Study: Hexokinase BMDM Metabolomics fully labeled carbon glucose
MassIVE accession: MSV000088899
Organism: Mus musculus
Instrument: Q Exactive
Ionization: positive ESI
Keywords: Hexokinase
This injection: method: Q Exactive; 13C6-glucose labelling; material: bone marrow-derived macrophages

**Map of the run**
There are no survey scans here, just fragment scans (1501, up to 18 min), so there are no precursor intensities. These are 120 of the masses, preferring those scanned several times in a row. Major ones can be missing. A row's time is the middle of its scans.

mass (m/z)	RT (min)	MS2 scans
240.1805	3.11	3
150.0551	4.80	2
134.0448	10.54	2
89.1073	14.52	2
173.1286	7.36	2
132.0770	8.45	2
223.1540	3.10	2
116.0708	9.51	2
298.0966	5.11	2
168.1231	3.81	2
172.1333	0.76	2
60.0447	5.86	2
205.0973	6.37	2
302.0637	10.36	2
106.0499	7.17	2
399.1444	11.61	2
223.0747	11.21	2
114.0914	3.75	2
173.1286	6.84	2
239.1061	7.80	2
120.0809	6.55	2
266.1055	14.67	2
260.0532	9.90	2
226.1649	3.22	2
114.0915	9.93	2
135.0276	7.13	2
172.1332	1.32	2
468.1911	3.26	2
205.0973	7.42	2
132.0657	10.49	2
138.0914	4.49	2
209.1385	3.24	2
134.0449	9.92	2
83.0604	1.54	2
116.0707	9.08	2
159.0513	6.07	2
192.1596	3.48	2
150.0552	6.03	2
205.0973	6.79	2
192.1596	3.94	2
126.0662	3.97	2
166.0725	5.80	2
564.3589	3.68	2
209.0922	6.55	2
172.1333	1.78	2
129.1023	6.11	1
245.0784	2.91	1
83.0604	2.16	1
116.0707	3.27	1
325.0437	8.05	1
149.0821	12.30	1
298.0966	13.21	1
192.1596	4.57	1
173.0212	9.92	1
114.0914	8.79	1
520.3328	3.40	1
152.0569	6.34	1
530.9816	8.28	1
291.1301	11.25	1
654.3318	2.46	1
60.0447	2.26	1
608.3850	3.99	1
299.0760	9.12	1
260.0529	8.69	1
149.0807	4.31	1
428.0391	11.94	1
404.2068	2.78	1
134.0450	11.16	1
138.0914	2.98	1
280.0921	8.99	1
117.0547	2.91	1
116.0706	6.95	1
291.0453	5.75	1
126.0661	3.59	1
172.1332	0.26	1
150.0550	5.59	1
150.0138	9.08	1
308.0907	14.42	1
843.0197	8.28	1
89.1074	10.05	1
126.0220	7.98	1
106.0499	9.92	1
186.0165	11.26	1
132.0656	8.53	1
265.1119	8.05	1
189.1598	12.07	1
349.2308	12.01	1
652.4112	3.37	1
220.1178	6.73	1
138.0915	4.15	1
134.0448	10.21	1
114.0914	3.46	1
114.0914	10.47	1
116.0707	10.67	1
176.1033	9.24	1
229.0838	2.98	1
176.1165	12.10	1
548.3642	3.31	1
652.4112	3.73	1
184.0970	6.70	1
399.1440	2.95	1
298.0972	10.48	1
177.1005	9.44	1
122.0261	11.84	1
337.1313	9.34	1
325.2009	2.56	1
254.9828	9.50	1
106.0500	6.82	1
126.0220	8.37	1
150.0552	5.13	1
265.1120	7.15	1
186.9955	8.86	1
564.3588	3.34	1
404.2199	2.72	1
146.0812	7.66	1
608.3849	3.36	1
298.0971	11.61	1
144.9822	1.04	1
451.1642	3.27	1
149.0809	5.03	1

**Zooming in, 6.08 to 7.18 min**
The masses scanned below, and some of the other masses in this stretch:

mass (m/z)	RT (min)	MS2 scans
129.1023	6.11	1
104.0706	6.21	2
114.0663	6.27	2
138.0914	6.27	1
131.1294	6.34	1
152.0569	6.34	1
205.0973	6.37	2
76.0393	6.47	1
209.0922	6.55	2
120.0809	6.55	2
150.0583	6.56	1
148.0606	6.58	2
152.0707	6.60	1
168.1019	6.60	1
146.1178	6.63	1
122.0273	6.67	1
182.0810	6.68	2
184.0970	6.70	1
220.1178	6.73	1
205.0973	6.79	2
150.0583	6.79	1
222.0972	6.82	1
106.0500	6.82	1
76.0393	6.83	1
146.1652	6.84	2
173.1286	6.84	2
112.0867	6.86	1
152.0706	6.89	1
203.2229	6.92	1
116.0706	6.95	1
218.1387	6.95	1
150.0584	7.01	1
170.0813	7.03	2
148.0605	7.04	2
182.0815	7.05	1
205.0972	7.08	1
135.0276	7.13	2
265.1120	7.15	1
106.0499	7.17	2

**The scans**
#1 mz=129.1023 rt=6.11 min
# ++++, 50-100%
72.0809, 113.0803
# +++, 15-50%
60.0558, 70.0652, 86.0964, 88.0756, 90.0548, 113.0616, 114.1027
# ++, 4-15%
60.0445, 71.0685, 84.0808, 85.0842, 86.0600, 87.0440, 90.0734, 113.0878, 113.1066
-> C6H13N2O+; most likely C6H12N2O as [M+H]+. No structure assigned.

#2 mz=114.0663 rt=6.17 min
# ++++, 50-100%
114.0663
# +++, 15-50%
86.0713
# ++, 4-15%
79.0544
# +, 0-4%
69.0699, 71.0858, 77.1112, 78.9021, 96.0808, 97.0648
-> [M+H]+ of C4H7N3O; best candidate, uncertain: Creatinine, CN1CC(=O)NC1=N. A better scan would help confirm this. Confidence 0.63.
Candidates for C4H7N3O [M+H]+, with the chance of each:
Creatinine, CN1CC(=O)NC1=N: 63%
none of these: 37%
Peak assignments:
86.0713 C3H8N3+ (loss of CO)
114.0663 precursor

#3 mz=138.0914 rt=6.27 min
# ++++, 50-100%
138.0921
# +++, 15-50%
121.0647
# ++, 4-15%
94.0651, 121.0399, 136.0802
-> C8H12NO+; most likely C8H11NO as [M+H]+. No structure assigned. Confidence 0.92.
Peak assignments:
94.0651 C6H8N+ (loss of C2H4O)
121.0647 C8H9O+ (loss of NH3)
138.0921 precursor

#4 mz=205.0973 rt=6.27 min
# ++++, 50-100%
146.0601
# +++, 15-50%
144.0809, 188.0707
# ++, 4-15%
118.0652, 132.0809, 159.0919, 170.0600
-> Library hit: Tryptophan; C11H12N2O2; [M+H]+; NC(Cc1c[nH]c2ccccc12)C(=O)O.
Peak assignments:
118.0652 C8H8N+ from *c1c[nH]c2ccccc12
132.0809 C9H10N+ from *Cc1c[nH]c2ccccc12
144.0809 C10H10N+ (loss of CH3NO2)
146.0601 C9H8NO+ (loss of C2H5NO)
159.0919 C10H11N2+ tryptophan immonium
170.0600 C11H8NO+ (loss of H2O + NH3)
188.0707 C11H10NO2+ (loss of NH3)

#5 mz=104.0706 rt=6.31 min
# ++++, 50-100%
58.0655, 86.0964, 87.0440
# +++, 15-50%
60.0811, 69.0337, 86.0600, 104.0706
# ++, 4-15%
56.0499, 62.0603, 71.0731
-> [M+H]+ of C4H9NO2, probably gamma-Aminobutyric acid, NCCCC(=O)O. Confidence 0.80.
Candidates for C4H9NO2 [M+H]+, with the chance of each:
gamma-Aminobutyric acid, NCCCC(=O)O: 80%
none of these: 20%
Peak assignments:
56.0499 C3H6N+ (loss of CH4O2)
58.0655 C3H8N+ (loss of CH2O2)
60.0811 C3H10N+ (loss of CO2)
62.0603 C2H8NO+ (loss of C2H2O)
69.0337 C4H5O+ (loss of H2O + NH3)
86.0600 C4H8NO+ (loss of H2O)
87.0440 C4H7O2+ (loss of NH3)
104.0706 precursor

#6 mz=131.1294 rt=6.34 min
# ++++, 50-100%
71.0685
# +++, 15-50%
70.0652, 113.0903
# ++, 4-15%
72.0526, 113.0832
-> Composition C5H15N4+; not identified further. Some main peaks are unassigned, so the spectrum may be mixed.

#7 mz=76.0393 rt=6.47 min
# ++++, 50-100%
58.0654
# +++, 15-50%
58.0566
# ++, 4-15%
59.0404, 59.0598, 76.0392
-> Best ion formula, uncertain: C2H6NO2+. Some main peaks are unassigned, so the spectrum may be mixed.

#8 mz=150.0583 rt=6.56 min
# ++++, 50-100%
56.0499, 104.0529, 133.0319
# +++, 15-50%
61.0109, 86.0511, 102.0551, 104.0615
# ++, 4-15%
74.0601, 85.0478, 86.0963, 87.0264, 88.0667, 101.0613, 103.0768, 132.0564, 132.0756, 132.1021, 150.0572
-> [M+H]+ of C5H11NO2S. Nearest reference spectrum Methionine, CSCCC(N)C(=O)O; the fit is partial, so an isomer is as likely.
Peak assignments:
56.0499 C3H6N+ (loss of C2H6O2S)
61.0109 C2H5S+ (loss of C3H7NO2)
74.0601 C3H8NO+ (loss of C2H4OS)
87.0264 C4H7S+ (loss of CH5NO2)
102.0551 C4H8NO2+ (loss of CH4S)
104.0529 C4H10NS+ (loss of CH2O2)
133.0319 C5H9O2S+ (loss of NH3)
150.0572 precursor

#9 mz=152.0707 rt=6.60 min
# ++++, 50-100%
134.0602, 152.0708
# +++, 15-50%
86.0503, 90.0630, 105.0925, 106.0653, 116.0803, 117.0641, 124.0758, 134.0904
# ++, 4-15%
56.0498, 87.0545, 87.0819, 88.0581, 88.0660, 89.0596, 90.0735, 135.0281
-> C8H10NO2+; most likely C8H9NO2 as [M+H]+. No structure assigned. Confidence 0.94.
Candidates, with the chance of each:
pyridoxine, Cc1ncc(CO)c(CO)c1O as [M+H-H2O]+: 10%
2-Amino-3-methylbenzoic acid, Cc1cccc(C(=O)O)c1N as [M+H]+: 6%
4-methyl-3,4-dihydropyridine-3,5-dicarbaldehyde, CC1C(C=O)=CN=CC1C=O as [M+H]+: 4%
none of these: 80%
Peak assignments:
56.0498 C3H6N+ (loss of C5H4O2)
106.0653 C7H8N+ (loss of CH2O2)
124.0758 C7H10NO+ (loss of CO)
134.0602 C8H8NO+ (loss of H2O)
152.0708 precursor

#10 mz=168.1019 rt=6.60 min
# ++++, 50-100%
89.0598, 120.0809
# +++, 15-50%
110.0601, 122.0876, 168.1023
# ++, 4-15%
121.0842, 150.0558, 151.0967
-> Best ion formula, uncertain: C9H14NO2+. The call may need more than this one scan. Confidence 0.84.
Peak assignments:
110.0601 C6H8NO+ (loss of C3H6O)
120.0809 C8H10N+ (loss of CH4O2)
168.1023 precursor

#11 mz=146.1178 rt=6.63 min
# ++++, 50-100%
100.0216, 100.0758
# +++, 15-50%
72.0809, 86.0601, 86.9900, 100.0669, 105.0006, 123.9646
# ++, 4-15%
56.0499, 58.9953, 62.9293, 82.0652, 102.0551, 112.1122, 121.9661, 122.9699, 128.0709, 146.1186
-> Composition C7H16NO2+; not identified further.

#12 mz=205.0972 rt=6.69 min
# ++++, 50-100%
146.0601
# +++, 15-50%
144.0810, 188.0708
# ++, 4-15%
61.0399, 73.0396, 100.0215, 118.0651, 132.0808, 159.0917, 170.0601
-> Neutral formula C11H12N2O2 ([M+H]+); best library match Tryptophan, SMILES NC(Cc1c[nH]c2ccccc12)C(=O)O.
Peak assignments:
118.0651 C8H8N+ from *c1c[nH]c2ccccc12
132.0808 C9H10N+ from *Cc1c[nH]c2ccccc12
144.0810 C10H10N+ (loss of CH3NO2)
146.0601 C9H8NO+ (loss of C2H5NO)
159.0917 C10H11N2+ tryptophan immonium
170.0601 C11H8NO+ (loss of H2O + NH3)
188.0708 C11H10NO2+ (loss of NH3)

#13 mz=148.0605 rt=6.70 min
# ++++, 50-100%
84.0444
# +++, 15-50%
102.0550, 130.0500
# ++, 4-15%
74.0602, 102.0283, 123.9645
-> [M+H]+ of glutamic acid (C5H9NO4); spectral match. NC(CCC(=O)O)C(=O)O.
Peak assignments:
84.0444 C4H6NO+ (loss of CH2O2 + H2O)
102.0550 C4H8NO2+ (loss of CH2O2)
130.0500 C5H8NO3+ (loss of H2O)

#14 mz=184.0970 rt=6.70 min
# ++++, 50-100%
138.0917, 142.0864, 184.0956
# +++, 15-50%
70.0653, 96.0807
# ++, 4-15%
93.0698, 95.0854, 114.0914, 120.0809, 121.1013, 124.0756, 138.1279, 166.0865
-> C9H14NO3+; most likely C9H13NO3 as [M+H]+. No structure assigned. Confidence 0.94.
Peak assignments:
70.0653 C4H8N+ (loss of C5H6O3)
93.0698 C7H9+ (loss of C2H5NO3)
95.0854 C7H11+ (loss of C2H3NO3)
96.0807 C6H10N+ (loss of C3H4O3)
114.0914 C6H12NO+ (loss of C3H2O2)
120.0809 C8H10N+ (loss of CH2O2 + H2O)
124.0756 C7H10NO+ (loss of C2H4O2)
138.0917 C8H12NO+ (loss of CH2O2)
142.0864 C7H12NO2+ (loss of C2H2O)
166.0865 C9H12NO2+ (loss of H2O)
184.0956 precursor

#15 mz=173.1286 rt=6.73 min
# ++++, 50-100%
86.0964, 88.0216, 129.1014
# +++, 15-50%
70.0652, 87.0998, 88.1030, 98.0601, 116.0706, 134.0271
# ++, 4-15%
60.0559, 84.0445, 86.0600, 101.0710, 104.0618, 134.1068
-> Composition C8H17N2O2+; not identified further. Confidence 0.98.
Peak assignments:
70.0652 C4H8N+ (loss of C4H9NO2)
84.0445 C4H6NO+ (loss of C4H11NO)
86.0600 C4H8NO+ (loss of C4H9NO)
86.0964 C5H12N+ (loss of C3H5NO2)
98.0601 C5H8NO+ (loss of C3H9NO)
101.0710 C4H9N2O+ (loss of C4H8O)
116.0706 C5H10NO2+ (loss of C3H7N)
129.1014 C6H13N2O+ (loss of C2H4O)

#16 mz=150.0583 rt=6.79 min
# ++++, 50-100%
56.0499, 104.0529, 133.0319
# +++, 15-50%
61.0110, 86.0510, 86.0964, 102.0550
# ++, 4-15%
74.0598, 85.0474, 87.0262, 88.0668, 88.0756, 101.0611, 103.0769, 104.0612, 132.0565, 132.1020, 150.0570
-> C5H11NO2S, [M+H]+: Methionine or an isomer (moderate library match). CSCCC(N)C(=O)O.
Peak assignments:
56.0499 C3H6N+ (loss of C2H6O2S)
61.0110 C2H5S+ (loss of C3H7NO2)
74.0598 C3H8NO+ (loss of C2H4OS)
87.0262 C4H7S+ (loss of CH5NO2)
102.0550 C4H8NO2+ (loss of CH4S)
104.0529 C4H10NS+ (loss of CH2O2)
133.0319 C5H9O2S+ (loss of NH3)
150.0570 precursor

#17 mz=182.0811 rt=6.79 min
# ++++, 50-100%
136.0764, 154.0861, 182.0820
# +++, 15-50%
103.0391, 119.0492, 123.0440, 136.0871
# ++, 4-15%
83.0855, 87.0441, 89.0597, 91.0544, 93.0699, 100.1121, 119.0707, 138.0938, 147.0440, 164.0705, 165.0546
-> C9H12NO3+; most likely C9H11NO3 as [M+H]+. No structure assigned. Confidence 0.75.
Candidates for C9H11NO3 [M+H]+, with the chance of each:
Tyrosine, NC(Cc1ccc(O)cc1)C(=O)O: 18%
none of these: 82%
Peak assignments:
83.0855 C6H11+ (loss of C3HNO3)
87.0441 C4H7O2+ (loss of C5H5NO)
89.0597 C4H9O2+ (loss of C5H3NO)
91.0544 C7H7+ (loss of C2H5NO3)
93.0699 C7H9+ (loss of C2H3NO3)
103.0391 C4H7O3+ (loss of C5H5N)
119.0492 C8H7O+ (loss of CH5NO2)
123.0440 C7H7O2+ (loss of C2H5NO)
136.0764 C8H10NO+ (loss of CH2O2)
147.0440 C9H7O2+ (loss of H2O + NH3)
154.0861 C8H12NO2+ (loss of CO)
164.0705 C9H10NO2+ (loss of H2O)
165.0546 C9H9O3+ (loss of NH3)
182.0820 precursor

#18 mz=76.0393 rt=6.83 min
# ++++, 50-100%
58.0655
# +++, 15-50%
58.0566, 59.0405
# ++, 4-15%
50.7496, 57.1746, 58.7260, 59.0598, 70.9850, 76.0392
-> Composition C2H6NO2+; not identified further. Some main peaks are unassigned, so the spectrum may be mixed.

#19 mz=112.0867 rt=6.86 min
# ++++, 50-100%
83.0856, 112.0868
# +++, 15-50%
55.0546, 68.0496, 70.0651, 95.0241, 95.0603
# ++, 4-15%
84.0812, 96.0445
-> C5H10N3+; most likely C5H9N3 as [M+H]+. No structure assigned.

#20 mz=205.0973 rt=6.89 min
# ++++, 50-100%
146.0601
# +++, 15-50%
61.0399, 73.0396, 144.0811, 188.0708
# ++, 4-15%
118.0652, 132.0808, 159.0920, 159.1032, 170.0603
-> Putatively Tryptophan (C11H12N2O2, [M+H]+): NC(Cc1c[nH]c2ccccc12)C(=O)O.
Peak assignments:
118.0652 C8H8N+ from *c1c[nH]c2ccccc12
132.0808 C9H10N+ from *Cc1c[nH]c2ccccc12
144.0811 C10H10N+ (loss of CH3NO2)
146.0601 C9H8NO+ (loss of C2H5NO)
159.0920 C10H11N2+ tryptophan immonium
170.0603 C11H8NO+ (loss of H2O + NH3)
188.0708 C11H10NO2+ (loss of NH3)

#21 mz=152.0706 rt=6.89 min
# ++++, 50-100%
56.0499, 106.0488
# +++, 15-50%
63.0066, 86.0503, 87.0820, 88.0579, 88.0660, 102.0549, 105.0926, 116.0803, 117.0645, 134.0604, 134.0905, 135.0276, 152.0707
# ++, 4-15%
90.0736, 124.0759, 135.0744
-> C8H10NO2+; most likely C8H9NO2 as [M+H]+. No structure assigned. Some main peaks are unassigned, so the spectrum may be mixed.

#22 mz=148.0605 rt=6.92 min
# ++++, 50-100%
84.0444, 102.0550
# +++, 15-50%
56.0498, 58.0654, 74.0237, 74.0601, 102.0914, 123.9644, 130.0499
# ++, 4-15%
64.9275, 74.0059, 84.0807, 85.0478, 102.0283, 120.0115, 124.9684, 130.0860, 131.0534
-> C5H10NO4+; most likely C5H9NO4 as [M+H]+. No structure assigned. Confidence 0.97.
Candidates for C5H9NO4 [M+H]+, with the chance of each:
threo-beta-Methylaspartic acid, CC(C(=O)O)C(N)C(=O)O: 24%
2-amino-4-hydroxy-3-oxopentanoic acid, CC(O)C(=O)C(N)C(=O)O: 17%
2-formamido-3-hydroxybutanoic acid, CC(O)C(NC=O)C(=O)O: 6%
glutamic acid, NC(CCC(=O)O)C(=O)O: 3%
none of these: 50%
Peak assignments:
56.0498 C3H6N+ (loss of C2H4O4)
58.0654 C3H8N+ (loss of C2H2O4)
74.0237 C2H4NO2+ (loss of C3H6O2)
74.0601 C3H8NO+ (loss of C2H2O3)
84.0444 C4H6NO+ (loss of CH2O2 + H2O)
102.0550 C4H8NO2+ (loss of CH2O2)
130.0499 C5H8NO3+ (loss of H2O)

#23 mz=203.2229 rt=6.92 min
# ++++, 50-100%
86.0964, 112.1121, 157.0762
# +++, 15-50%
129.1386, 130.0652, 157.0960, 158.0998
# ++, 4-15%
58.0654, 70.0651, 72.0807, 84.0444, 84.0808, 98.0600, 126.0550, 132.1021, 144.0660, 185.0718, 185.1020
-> Best ion formula, uncertain: C10H27N4+. The call may need more than this one scan. Some main peaks are unassigned, so the spectrum may be mixed.

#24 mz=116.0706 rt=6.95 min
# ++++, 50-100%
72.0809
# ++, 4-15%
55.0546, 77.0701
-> Composition C5H10NO2+; not identified further. Confidence 1.00.
Peak assignments:
55.0546 C4H7+ (loss of CH3NO2)
72.0809 C4H10N+ (loss of CO2)

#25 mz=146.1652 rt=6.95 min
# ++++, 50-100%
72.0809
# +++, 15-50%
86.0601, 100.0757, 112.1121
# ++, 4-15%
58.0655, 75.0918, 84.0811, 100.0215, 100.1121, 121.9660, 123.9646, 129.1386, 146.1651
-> spermidine, NCCCCNCCCN or a close isomer (C7H19N3, [M+H]+). Confidence 0.92.
Candidates for C7H19N3 [M+H]+, with the chance of each:
spermidine, NCCCCNCCCN: 46%
none of these: 54%
Peak assignments:
58.0655 C3H8N+ (loss of C4H12N2)
72.0809 C4H10N+ (loss of C3H10N2)
75.0918 C3H11N2+ (loss of C4H9N)
100.1121 C6H14N+ (loss of CH6N2)
129.1386 C7H17N2+ (loss of NH3)
146.1651 precursor

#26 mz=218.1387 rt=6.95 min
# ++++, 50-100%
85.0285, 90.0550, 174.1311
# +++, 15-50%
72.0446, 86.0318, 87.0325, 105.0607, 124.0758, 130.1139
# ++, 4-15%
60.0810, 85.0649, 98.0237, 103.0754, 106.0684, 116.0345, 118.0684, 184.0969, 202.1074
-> Composition C10H20NO4+; not identified further. Confidence 1.00.
Peak assignments:
60.0810 C3H10N+ (loss of C7H10O4)
72.0446 C3H6NO+ (loss of C7H14O3)
85.0285 C4H5O2+ (loss of C6H15NO2)
85.0649 C5H9O+ (loss of C5H11NO3)
90.0550 C3H8NO2+ (loss of C7H12O2)
98.0237 C4H4NO2+
103.0754 C5H11O2+ (loss of C5H9NO2)
116.0345 C4H6NO3+ (loss of C6H14O)
124.0758 C7H10NO+
184.0969 C9H14NO3+
202.1074 C9H16NO4+ (loss of CH4)

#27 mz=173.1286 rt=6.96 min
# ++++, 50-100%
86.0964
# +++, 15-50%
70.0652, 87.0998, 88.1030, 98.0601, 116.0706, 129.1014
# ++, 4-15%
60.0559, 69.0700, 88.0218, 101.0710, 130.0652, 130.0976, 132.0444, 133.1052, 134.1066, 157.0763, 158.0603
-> Composition C8H17N2O2+; not identified further. Confidence 0.98.
Peak assignments:
69.0700 C5H9+ (loss of C3H8N2O2)
70.0652 C4H8N+ (loss of C4H9NO2)
86.0964 C5H12N+ (loss of C3H5NO2)
98.0601 C5H8NO+ (loss of C3H9NO)
101.0710 C4H9N2O+ (loss of C4H8O)
116.0706 C5H10NO2+ (loss of C3H7N)
129.1014 C6H13N2O+ (loss of C2H4O)

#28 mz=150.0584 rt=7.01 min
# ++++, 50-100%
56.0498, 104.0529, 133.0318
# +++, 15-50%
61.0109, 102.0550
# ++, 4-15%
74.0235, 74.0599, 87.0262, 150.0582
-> Level 2: Methionine | C5H11NO2S | [M+H]+ | CSCCC(N)C(=O)O.
Peak assignments:
56.0498 C3H6N+ (loss of C2H6O2S)
61.0109 C2H5S+ (loss of C3H7NO2)
74.0235 C2H4NO2+ (loss of C3H8S)
74.0599 C3H8NO+ (loss of C2H4OS)
87.0262 C4H7S+ (loss of CH5NO2)
102.0550 C4H8NO2+ (loss of CH4S)
104.0529 C4H10NS+ (loss of CH2O2)
133.0318 C5H9O2S+ (loss of NH3)
150.0582 precursor

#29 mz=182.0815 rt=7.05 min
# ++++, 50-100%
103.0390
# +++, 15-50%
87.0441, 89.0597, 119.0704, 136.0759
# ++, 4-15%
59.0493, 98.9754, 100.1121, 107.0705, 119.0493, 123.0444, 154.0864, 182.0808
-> C9H12NO3+; most likely C9H11NO3 as [M+H]+. No structure assigned. Confidence 0.76.
Candidates for C9H11NO3 [M+H]+, with the chance of each:
Tyrosine, NC(Cc1ccc(O)cc1)C(=O)O: 20%
none of these: 80%
Peak assignments:
59.0493 C3H7O+ (loss of C6H5NO2)
87.0441 C4H7O2+ (loss of C5H5NO)
89.0597 C4H9O2+ (loss of C5H3NO)
103.0390 C4H7O3+ (loss of C5H5N)
119.0493 C8H7O+ (loss of CH5NO2)
123.0444 C7H7O2+ (loss of C2H5NO)
136.0759 C8H10NO+ (loss of CH2O2)
154.0864 C8H12NO2+ (loss of CO)
182.0808 precursor

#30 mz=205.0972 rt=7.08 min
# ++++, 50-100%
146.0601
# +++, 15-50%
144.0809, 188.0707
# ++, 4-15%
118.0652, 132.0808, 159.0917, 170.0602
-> Level 2: Tryptophan | C11H12N2O2 | [M+H]+ | NC(Cc1c[nH]c2ccccc12)C(=O)O.
Peak assignments:
118.0652 C8H8N+ from *c1c[nH]c2ccccc12
132.0808 C9H10N+ from *Cc1c[nH]c2ccccc12
144.0809 C10H10N+ (loss of CH3NO2)
146.0601 C9H8NO+ (loss of C2H5NO)
159.0917 C10H11N2+ tryptophan immonium
170.0602 C11H8NO+ (loss of H2O + NH3)
188.0707 C11H10NO2+ (loss of NH3)

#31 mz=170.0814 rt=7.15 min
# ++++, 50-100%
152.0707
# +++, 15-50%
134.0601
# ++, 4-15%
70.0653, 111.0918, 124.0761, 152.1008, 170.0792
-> [M+H]+ of C8H11NO3; best candidate, uncertain: pyridoxine, Cc1ncc(CO)c(CO)c1O. Confidence 0.57. Class: Pyridines and derivatives.
Candidates for C8H11NO3 [M+H]+, with the chance of each:
pyridoxine, Cc1ncc(CO)c(CO)c1O: 57%
none of these: 43%
Peak assignments:
70.0653 C4H8N+ (loss of C4H4O3)
124.0761 C7H10NO+ (loss of CH2O2)
134.0601 C8H8NO+ (loss of 2 H2O)
152.0707 C8H10NO2+ (loss of H2O)

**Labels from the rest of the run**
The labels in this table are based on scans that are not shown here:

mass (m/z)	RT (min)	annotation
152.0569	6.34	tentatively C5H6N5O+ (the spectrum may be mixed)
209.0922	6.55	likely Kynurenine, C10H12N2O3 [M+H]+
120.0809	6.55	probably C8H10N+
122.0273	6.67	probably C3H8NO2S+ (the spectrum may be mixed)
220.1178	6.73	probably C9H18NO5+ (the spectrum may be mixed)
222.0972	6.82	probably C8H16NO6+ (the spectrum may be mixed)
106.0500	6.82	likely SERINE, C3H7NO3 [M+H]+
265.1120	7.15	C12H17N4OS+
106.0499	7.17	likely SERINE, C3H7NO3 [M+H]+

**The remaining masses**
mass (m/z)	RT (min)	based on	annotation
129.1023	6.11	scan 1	probably C6H12N2O [M+H]+
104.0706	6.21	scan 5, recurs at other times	likely gamma-Aminobutyric acid, C4H9NO2 [M+H]+ (perhaps background, or a peak's tail)
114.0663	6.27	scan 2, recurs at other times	tentatively Creatinine, C4H7N3O [M+H]+ (perhaps background, or a peak's tail)
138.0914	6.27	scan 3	probably C8H11NO [M+H]+
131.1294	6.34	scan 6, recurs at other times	probably C5H15N4+ (the spectrum may be mixed) (perhaps background, or a peak's tail)
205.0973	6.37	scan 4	putatively Tryptophan, C11H12N2O2 [M+H]+
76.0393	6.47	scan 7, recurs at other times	tentatively C2H6NO2+ (the spectrum may be mixed) (perhaps background, or a peak's tail)
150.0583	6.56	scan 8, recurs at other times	tentatively Methionine or an isomer, C5H11NO2S [M+H]+ (perhaps background, or a peak's tail)
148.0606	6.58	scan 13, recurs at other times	putatively glutamic acid, C5H9NO4 [M+H]+ (perhaps background, or a peak's tail)
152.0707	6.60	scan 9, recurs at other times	probably C8H9NO2 [M+H]+ (perhaps background, or a peak's tail)
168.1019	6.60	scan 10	tentatively C9H14NO2+
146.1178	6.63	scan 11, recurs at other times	probably C7H16NO2+ (perhaps background, or a peak's tail)
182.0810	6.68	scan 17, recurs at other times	probably C9H11NO3 [M+H]+ (perhaps background, or a peak's tail)
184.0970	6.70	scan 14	probably C9H13NO3 [M+H]+
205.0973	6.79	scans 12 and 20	putatively Tryptophan, C11H12N2O2 [M+H]+
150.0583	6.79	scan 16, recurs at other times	tentatively Methionine or an isomer, C5H11NO2S [M+H]+ (perhaps background, or a peak's tail)
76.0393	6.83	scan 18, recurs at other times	probably C2H6NO2+ (the spectrum may be mixed) (perhaps background, or a peak's tail)
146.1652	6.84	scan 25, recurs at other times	spermidine or an isomer, C7H19N3 [M+H]+ (perhaps background, or a peak's tail)
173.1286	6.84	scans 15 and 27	C8H17N2O2+
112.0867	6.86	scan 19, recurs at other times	probably C5H9N3 [M+H]+ (perhaps background, or a peak's tail)
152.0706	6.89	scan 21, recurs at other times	probably C8H9NO2 [M+H]+ (the spectrum may be mixed) (perhaps background, or a peak's tail)
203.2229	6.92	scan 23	tentatively C10H27N4+ (the spectrum may be mixed)
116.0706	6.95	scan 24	C5H10NO2+
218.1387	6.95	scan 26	C10H20NO4+
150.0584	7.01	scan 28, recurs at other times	putatively Methionine, C5H11NO2S [M+H]+ (perhaps background, or a peak's tail)
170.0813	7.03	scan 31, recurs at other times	tentatively pyridoxine, C8H11NO3 [M+H]+ (perhaps background, or a peak's tail)
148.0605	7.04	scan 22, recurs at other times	probably C5H9NO4 [M+H]+ (perhaps background, or a peak's tail)
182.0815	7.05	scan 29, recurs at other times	probably C9H11NO3 [M+H]+ (perhaps background, or a peak's tail)
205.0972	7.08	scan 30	putatively Tryptophan, C11H12N2O2 [M+H]+
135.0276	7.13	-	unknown